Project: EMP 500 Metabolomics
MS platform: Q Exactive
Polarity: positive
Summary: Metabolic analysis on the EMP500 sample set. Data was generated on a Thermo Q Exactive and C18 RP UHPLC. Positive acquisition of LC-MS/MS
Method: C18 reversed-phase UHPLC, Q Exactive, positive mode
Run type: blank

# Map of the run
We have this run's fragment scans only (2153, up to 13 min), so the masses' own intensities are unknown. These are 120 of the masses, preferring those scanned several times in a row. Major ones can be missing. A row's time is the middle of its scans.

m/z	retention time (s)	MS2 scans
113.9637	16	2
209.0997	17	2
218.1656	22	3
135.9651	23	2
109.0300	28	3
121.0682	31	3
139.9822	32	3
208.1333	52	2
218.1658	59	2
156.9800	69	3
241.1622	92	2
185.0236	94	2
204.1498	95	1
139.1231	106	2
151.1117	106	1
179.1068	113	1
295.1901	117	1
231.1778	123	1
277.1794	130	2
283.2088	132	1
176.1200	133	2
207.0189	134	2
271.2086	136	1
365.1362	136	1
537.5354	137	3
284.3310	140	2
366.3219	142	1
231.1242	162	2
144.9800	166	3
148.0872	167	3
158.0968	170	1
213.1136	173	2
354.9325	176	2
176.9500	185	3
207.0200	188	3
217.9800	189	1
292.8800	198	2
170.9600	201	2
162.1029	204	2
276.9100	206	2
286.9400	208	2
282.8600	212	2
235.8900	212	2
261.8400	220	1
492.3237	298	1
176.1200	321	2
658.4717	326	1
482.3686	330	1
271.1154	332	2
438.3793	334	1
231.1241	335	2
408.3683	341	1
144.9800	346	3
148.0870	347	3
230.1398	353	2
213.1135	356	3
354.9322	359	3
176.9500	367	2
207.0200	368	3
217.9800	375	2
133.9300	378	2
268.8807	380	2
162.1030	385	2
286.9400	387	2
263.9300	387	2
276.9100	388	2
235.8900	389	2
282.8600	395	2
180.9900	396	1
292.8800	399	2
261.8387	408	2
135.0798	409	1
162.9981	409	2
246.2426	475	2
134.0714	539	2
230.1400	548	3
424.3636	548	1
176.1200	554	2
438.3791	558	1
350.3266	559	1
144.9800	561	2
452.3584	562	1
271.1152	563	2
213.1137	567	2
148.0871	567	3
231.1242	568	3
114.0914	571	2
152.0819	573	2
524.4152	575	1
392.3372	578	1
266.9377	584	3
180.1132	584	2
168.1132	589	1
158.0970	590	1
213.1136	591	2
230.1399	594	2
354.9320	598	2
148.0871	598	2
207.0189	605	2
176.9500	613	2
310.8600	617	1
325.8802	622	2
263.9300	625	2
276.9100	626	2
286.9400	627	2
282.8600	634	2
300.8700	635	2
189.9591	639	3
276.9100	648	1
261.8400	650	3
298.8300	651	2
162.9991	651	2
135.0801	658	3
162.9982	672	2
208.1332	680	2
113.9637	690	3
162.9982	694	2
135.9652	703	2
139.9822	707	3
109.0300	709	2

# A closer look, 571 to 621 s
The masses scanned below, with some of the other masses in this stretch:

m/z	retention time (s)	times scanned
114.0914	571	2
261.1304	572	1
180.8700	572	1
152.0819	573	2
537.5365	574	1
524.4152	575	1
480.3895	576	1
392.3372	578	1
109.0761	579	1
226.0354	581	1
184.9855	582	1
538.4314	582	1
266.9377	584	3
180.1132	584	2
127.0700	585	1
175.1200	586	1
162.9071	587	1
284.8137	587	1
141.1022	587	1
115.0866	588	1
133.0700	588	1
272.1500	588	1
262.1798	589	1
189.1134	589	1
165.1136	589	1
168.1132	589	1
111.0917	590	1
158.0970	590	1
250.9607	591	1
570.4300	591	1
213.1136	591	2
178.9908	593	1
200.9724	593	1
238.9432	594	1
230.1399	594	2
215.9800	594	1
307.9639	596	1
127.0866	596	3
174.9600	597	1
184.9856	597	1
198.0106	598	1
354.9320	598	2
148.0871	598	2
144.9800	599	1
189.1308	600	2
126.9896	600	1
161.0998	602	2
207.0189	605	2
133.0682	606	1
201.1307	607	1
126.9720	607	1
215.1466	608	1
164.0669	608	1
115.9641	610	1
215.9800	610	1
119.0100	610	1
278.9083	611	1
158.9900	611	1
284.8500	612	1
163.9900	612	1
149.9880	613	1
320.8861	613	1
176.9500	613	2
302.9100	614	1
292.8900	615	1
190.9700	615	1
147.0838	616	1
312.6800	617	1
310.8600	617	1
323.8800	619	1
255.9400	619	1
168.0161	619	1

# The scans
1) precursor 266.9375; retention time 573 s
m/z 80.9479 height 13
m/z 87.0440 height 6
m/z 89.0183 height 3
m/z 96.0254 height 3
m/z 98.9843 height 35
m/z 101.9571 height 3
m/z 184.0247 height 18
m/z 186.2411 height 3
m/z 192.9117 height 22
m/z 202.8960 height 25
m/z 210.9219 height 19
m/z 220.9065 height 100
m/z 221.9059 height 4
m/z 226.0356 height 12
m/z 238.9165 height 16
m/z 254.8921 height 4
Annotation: Reads as inorganic or metal-containing ion. (p = 0.80)

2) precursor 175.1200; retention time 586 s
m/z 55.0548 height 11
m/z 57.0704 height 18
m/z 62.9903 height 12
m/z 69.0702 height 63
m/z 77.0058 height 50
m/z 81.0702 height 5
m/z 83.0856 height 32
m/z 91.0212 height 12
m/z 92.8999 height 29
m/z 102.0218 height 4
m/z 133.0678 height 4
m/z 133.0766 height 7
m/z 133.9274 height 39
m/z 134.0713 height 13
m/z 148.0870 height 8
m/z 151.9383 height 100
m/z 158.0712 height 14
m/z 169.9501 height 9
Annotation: Low-mass fragments fit 83.0856 C6H11+, 69.0702 C5H9+, 57.0704 C4H9+, 55.0548 C4H7+. No confident formula. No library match.

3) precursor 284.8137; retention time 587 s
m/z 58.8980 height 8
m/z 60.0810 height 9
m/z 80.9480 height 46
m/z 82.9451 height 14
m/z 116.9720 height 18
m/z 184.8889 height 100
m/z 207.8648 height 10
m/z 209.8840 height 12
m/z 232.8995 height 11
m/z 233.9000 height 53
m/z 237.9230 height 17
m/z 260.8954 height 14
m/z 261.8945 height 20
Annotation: Reads as inorganic or metal-containing ion. (p = 0.65)

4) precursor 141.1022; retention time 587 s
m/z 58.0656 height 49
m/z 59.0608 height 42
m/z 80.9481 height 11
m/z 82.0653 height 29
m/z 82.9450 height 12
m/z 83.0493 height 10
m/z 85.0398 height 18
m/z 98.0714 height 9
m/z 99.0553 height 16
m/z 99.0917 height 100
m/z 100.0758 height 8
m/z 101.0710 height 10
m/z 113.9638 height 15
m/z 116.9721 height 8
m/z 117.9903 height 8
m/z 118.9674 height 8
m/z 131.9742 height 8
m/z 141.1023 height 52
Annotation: Likely formula C7H12N2O ([M+H]+, ion C7H13N2O+). (p = 0.93).
Fragment ions: 58.0656: C3H8N+ (C4H5NO lost); 59.0608: C2H7N2+ (C5H6O lost); 82.0653: C5H8N+ (C2H5NO lost); 83.0493: C5H7O+ (C2H6N2 lost); 85.0398: C3H5N2O+ (C4H8 lost); 99.0553: C4H7N2O+ (C3H6 lost); 99.0917: C5H11N2+ (C2H2O lost); 100.0758: C5H10NO+ (C2H3N lost); 101.0710: C4H9N2O+ (C3H4 lost); 141.1023: precursor

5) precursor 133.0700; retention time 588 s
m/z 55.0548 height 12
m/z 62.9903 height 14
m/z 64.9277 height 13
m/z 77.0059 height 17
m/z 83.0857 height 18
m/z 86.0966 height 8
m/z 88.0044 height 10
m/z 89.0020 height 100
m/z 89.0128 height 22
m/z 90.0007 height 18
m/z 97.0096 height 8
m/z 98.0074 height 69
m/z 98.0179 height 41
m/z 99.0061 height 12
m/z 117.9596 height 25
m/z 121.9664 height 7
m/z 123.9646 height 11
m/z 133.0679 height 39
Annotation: Low-mass fragments fit 83.0857 C6H11+, 55.0548 C4H7+. No confident formula. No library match.

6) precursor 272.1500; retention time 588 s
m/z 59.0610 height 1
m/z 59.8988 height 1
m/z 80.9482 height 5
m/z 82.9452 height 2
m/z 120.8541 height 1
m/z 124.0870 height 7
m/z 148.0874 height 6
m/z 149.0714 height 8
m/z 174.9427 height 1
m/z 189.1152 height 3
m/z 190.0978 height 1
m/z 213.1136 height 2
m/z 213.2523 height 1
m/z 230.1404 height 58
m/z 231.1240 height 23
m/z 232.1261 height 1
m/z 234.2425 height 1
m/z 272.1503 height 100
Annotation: The ion is C14H18N5O+. This ion alone may not settle the call. (p = 0.93).
Fragment ions: 124.0870: C6H10N3+; 148.0874: C8H10N3+; 149.0714: C8H9N2O+; 230.1404: C12H16N5+ (C2H2O lost); 231.1240: C12H15N4O+ (C2H3N lost); 272.1503: precursor

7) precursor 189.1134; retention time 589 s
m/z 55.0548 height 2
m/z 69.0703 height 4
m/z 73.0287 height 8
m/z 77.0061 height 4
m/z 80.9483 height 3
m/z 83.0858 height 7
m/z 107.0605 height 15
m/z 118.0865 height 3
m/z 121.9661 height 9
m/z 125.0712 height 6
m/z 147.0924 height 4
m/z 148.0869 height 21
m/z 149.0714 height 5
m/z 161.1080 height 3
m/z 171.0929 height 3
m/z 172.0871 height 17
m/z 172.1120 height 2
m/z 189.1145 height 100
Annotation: The ion is C10H13N4+. (p = 0.98).
Fragment ions: 55.0548: C4H7+; 69.0703: C5H9+; 83.0858: C6H11+; 107.0605: C6H7N2+ (C4H6N2 lost); 147.0924: C9H11N2+ (CH2N2 lost); 148.0869: C8H10N3+ (C2H3N lost); 172.0871: C10H10N3+ (NH3 lost); 189.1145: precursor

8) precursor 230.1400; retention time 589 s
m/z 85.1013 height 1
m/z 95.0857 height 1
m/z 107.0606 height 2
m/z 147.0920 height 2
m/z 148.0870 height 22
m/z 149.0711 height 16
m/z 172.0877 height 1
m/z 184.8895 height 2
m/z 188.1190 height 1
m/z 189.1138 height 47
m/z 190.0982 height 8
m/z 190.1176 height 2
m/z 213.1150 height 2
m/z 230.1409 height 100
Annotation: The ion is C12H16N5+. (p = 0.94).
Fragment ions: 107.0606: C6H7N2+; 148.0870: C8H10N3+ (C4H6N2 lost); 189.1138: C10H13N4+ (C2H3N lost); 213.1150: C12H13N4+ (NH3 lost); 230.1409: precursor

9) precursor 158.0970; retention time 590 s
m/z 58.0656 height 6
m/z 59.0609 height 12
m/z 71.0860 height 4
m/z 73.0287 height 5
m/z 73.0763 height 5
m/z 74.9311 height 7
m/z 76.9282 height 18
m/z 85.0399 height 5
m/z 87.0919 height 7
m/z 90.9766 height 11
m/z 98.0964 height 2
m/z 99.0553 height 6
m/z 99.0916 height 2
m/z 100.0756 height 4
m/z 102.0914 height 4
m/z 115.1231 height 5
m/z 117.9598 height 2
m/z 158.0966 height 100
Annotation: No confident formula. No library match.

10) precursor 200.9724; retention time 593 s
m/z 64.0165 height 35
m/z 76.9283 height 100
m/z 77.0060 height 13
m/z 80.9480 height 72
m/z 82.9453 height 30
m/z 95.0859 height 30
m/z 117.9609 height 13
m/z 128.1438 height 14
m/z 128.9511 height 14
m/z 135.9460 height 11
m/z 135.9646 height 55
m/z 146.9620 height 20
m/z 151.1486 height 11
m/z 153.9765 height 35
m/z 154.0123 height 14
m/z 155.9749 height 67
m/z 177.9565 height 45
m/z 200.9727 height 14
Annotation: Reads as inorganic or metal-containing ion. (p = 0.65)

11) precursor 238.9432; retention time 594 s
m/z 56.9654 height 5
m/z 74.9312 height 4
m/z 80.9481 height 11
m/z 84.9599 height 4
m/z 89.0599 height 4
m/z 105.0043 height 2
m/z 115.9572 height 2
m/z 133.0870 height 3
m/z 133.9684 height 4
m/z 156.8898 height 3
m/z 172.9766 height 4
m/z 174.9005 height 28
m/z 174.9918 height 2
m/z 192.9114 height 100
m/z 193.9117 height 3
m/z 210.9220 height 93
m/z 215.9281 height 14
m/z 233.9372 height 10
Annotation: Reads as inorganic or metal-containing ion. (p = 0.80)

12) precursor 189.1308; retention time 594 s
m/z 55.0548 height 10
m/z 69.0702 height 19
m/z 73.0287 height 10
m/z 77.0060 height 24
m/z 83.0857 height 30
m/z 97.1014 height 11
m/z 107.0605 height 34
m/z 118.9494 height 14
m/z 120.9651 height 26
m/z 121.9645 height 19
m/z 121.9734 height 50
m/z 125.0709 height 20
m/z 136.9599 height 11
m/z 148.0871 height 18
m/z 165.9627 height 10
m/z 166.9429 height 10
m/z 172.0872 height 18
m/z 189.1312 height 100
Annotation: Likely formula C10H20OS ([M+H]+, ion C10H21OS+).

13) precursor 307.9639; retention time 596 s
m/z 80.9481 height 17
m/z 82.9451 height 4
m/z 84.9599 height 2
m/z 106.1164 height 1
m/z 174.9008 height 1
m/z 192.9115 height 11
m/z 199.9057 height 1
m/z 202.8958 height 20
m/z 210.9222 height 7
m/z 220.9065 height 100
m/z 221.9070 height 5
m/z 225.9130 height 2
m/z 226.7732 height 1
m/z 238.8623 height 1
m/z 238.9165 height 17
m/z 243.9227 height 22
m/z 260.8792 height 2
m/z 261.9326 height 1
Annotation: Reads as inorganic or metal-containing ion. (p = 0.80)

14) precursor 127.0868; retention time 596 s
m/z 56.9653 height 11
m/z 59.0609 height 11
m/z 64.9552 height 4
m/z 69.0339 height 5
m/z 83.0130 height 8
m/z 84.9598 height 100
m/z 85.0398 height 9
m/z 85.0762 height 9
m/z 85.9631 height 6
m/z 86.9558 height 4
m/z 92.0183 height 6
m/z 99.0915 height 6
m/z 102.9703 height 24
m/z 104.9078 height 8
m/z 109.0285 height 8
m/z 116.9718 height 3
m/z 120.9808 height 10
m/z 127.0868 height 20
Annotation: Likely formula C6H10N2O ([M+H]+, ion C6H11N2O+). Much of the strong signal is not assigned to this ion.

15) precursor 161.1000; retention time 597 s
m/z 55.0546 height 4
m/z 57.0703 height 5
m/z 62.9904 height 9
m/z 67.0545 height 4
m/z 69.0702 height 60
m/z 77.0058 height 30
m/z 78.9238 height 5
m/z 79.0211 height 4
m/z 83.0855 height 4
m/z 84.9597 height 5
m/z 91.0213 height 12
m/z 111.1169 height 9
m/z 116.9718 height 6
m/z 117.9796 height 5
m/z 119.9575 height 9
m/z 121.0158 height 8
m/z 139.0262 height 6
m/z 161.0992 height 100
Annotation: Likely formula C8H16OS ([M+H]+, ion C8H17OS+). (p = 0.83).
Structure candidates for C8H16OS [M+H]+, most likely first: 1-sulfinyloctane, CCCCCCCC=S=O 0.11; 3-butyl-1-oxido-2,3,4,5-tetrahydrothiophen-1-ium, CCCCC1CC[S+]([O-])C1 0.04; 2,4,6-trimethylthiane 1-oxide, CC1CC(C)S(=O)C(C)C1 0.04; other 0.81
Fragment ions: 55.0546: C4H7+; 57.0703: C4H9+; 62.9904: CH3OS+ (C7H14 lost); 67.0545: C5H7+; 69.0702: C5H9+ (C3H8OS lost); 77.0058: C2H5OS+ (C6H12 lost); 79.0211: C2H7OS+ (C6H10 lost); 83.0855: C6H11+ (C2H6OS lost); 91.0213: C3H7OS+ (C5H10 lost); 111.1169: C8H15+ (H2OS lost); 161.0992: precursor

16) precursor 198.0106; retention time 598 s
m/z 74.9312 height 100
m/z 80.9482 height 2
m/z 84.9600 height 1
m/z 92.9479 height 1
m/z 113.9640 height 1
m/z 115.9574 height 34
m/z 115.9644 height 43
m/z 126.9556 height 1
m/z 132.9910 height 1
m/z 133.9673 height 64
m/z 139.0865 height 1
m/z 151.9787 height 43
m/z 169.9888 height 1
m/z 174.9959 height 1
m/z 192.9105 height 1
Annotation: Reads as inorganic or metal-containing ion. (p = 0.80)

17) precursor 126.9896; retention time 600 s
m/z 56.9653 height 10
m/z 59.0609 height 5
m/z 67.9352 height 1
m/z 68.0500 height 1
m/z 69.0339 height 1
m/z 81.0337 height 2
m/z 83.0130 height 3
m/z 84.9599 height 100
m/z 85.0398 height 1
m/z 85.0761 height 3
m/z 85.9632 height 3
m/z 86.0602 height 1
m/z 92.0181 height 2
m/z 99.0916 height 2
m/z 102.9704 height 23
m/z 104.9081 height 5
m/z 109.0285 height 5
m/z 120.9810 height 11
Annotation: Reads as inorganic or metal-containing ion. (p = 0.80)

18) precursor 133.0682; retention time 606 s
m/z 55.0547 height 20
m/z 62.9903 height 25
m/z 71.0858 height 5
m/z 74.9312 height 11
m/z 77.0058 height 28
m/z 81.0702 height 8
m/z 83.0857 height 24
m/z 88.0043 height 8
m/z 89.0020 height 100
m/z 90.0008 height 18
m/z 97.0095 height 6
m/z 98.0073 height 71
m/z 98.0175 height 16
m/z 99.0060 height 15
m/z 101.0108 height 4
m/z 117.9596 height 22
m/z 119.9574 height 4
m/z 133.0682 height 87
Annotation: Likely formula C6H12OS ([M+H]+, ion C6H13OS+). Much of the strong signal is not assigned to this ion.

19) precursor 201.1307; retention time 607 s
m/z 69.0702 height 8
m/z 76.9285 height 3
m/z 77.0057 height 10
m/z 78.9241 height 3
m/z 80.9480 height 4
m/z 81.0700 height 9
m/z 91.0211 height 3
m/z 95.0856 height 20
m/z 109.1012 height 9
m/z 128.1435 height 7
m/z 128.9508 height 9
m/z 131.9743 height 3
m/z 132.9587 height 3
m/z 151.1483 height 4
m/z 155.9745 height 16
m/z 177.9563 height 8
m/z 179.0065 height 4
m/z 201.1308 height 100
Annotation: Likely formula C11H20OS ([M+H]+, ion C11H21OS+). (p = 0.84).
Fragment ions: 69.0702: C5H9+; 77.0057: C2H5OS+; 81.0700: C6H9+; 91.0211: C3H7OS+; 95.0856: C7H11+; 109.1012: C8H13+ (C3H8OS lost); 151.1483: C11H19+ (H2OS lost); 201.1308: precursor

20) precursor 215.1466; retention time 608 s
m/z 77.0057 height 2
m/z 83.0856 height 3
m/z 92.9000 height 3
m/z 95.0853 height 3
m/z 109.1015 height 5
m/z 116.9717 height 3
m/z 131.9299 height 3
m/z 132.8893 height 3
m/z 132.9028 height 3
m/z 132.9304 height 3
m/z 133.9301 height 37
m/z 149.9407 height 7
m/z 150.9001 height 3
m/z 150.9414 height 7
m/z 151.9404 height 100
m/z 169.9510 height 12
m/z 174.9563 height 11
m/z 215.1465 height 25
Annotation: Ion formula probably C12H23OS+. The call may need more than this one scan. Much of the strong signal is not assigned to this ion.

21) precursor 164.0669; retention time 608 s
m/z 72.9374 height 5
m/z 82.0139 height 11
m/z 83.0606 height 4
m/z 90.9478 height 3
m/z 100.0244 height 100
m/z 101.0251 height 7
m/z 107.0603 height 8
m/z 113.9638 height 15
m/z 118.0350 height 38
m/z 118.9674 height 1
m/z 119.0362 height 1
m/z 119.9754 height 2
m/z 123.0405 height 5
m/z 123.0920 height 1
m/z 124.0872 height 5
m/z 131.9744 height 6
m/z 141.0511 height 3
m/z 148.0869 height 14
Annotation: No confident formula. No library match.

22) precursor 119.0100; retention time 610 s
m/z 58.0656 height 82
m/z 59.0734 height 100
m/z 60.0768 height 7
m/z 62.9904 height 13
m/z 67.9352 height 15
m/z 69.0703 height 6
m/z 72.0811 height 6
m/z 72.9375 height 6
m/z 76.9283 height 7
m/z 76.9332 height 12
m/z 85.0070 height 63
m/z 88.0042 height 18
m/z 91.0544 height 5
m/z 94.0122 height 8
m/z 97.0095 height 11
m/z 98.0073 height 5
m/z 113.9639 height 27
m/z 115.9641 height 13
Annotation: No confident formula. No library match.

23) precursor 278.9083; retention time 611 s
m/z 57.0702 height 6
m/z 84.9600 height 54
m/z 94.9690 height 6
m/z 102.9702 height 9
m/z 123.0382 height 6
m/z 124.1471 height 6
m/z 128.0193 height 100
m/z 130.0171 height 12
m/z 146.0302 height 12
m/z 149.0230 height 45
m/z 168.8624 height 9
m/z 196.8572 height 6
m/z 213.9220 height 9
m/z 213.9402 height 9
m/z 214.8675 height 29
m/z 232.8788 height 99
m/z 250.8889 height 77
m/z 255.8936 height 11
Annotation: Reads as inorganic or metal-containing ion. (p = 0.65)

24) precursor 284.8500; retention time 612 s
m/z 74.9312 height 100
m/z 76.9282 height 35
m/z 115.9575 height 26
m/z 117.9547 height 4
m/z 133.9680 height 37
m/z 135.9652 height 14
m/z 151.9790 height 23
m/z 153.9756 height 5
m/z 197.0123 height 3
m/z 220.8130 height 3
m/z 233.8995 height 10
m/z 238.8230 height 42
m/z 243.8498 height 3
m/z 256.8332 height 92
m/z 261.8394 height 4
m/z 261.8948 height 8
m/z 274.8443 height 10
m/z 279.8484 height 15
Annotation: Reads as inorganic or metal-containing ion. (p = 0.80)

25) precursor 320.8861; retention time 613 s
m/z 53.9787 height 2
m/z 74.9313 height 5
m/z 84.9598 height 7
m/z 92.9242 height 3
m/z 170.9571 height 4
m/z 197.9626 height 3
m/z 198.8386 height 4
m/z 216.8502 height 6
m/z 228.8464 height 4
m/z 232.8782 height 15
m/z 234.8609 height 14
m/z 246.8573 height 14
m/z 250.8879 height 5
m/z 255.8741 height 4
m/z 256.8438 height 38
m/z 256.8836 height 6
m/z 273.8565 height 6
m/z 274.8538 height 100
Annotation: Reads as inorganic or metal-containing ion. (p = 0.80)

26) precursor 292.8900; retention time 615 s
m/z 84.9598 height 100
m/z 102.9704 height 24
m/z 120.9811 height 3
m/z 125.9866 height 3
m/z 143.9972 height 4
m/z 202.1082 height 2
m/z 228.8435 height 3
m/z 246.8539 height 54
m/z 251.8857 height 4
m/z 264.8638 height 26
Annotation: Reads as inorganic or metal-containing ion. (p = 0.80)

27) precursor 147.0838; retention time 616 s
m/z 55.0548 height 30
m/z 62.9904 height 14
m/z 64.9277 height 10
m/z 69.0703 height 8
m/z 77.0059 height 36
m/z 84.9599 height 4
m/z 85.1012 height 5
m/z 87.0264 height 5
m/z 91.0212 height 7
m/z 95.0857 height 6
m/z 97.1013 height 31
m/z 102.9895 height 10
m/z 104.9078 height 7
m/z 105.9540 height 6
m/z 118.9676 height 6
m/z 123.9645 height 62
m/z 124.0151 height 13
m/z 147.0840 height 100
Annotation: Likely formula C7H14OS ([M+H]+, ion C7H15OS+). (p = 0.78).
Fragment ions: 55.0548: C4H7+ (C3H8OS lost); 62.9904: CH3OS+ (C6H12 lost); 69.0703: C5H9+ (C2H6OS lost); 77.0059: C2H5OS+ (C5H10 lost); 85.1012: C6H13+ (CH2OS lost); 87.0264: C4H7S+ (C3H8O lost); 91.0212: C3H7OS+ (C4H8 lost); 95.0857: C7H11+; 97.1013: C7H13+ (H2OS lost); 147.0840: precursor

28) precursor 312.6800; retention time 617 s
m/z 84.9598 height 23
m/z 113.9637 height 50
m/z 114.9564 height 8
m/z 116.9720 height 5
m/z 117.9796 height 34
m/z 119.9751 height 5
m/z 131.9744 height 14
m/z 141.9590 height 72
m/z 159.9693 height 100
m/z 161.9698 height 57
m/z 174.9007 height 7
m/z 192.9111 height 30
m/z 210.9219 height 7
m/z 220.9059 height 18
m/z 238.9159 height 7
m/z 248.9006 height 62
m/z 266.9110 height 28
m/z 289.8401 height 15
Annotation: Reads as inorganic or metal-containing ion. (p = 0.80)

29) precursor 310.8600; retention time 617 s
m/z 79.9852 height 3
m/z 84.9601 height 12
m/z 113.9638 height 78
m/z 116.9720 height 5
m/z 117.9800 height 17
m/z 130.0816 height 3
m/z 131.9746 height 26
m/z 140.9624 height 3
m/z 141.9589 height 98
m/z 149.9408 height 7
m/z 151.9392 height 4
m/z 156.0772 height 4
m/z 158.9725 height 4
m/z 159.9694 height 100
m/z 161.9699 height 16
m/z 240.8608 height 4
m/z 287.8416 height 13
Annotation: Reads as inorganic or metal-containing ion. (p = 0.80)

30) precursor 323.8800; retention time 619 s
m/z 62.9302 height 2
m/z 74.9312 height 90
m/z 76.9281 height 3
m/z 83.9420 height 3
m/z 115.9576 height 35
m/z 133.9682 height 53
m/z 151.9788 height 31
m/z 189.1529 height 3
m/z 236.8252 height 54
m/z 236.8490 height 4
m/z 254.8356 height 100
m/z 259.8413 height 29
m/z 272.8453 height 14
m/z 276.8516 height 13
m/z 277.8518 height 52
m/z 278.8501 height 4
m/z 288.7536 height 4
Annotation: Reads as inorganic or metal-containing ion. (p = 0.80)

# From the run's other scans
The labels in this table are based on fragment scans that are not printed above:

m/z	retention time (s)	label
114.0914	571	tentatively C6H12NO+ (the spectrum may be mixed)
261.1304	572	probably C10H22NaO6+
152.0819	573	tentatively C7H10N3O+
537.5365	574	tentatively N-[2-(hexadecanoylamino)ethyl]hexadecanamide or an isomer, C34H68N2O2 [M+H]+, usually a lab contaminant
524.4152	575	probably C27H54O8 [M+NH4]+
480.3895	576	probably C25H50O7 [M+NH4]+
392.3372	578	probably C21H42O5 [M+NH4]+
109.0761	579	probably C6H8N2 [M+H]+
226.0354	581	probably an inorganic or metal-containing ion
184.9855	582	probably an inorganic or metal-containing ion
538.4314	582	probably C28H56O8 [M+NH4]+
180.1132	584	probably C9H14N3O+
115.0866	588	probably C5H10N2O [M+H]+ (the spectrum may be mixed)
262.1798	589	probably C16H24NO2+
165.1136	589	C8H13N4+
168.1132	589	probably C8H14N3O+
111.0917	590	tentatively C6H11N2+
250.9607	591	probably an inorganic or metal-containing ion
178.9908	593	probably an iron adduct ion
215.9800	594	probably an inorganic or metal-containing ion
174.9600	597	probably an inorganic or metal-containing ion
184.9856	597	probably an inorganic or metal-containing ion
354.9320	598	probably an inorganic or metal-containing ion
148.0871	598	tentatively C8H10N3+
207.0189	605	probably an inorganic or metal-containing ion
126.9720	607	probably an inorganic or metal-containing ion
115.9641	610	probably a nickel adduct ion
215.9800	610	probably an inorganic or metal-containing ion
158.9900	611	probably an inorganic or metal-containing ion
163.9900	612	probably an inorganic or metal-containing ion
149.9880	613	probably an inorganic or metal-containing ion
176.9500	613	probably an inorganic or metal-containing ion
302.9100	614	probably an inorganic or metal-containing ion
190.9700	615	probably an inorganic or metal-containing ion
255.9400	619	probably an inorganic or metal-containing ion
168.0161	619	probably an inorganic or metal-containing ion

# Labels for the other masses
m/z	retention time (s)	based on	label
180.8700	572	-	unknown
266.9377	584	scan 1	probably an inorganic or metal-containing ion
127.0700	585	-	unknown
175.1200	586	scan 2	unknown
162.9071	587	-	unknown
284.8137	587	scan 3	probably an inorganic or metal-containing ion
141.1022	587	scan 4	probably C7H12N2O [M+H]+
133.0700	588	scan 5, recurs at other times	unknown (perhaps background, or a peak's tail)
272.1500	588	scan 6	probably C14H18N5O+
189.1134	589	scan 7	C10H13N4+
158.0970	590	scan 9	unknown
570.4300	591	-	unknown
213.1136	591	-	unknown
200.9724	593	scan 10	probably an inorganic or metal-containing ion
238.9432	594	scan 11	probably an inorganic or metal-containing ion
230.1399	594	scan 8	C12H16N5+
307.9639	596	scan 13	probably an inorganic or metal-containing ion
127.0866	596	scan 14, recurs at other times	probably C6H10N2O [M+H]+ (the spectrum may be mixed) (perhaps background, or a peak's tail)
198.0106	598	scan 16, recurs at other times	probably an inorganic or metal-containing ion (perhaps background, or a peak's tail)
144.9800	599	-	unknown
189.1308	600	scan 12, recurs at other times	probably C10H20OS [M+H]+ (perhaps background, or a peak's tail)
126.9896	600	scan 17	probably an inorganic or metal-containing ion
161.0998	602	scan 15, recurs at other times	probably C8H16OS [M+H]+ (perhaps background, or a peak's tail)
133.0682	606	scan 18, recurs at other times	probably C6H12OS [M+H]+ (the spectrum may be mixed) (perhaps background, or a peak's tail)
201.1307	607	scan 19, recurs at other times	probably C11H20OS [M+H]+ (perhaps background, or a peak's tail)
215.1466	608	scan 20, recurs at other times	tentatively C12H23OS+ (the spectrum may be mixed) (perhaps background, or a peak's tail)
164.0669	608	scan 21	unknown
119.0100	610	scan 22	unknown
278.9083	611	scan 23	probably an inorganic or metal-containing ion
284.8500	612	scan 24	probably an inorganic or metal-containing ion
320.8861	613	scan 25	probably an inorganic or metal-containing ion
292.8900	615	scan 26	probably an inorganic or metal-containing ion
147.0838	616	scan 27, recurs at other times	probably C7H14OS [M+H]+ (perhaps background, or a peak's tail)
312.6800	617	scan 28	probably an inorganic or metal-containing ion
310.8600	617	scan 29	probably an inorganic or metal-containing ion
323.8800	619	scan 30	probably an inorganic or metal-containing ion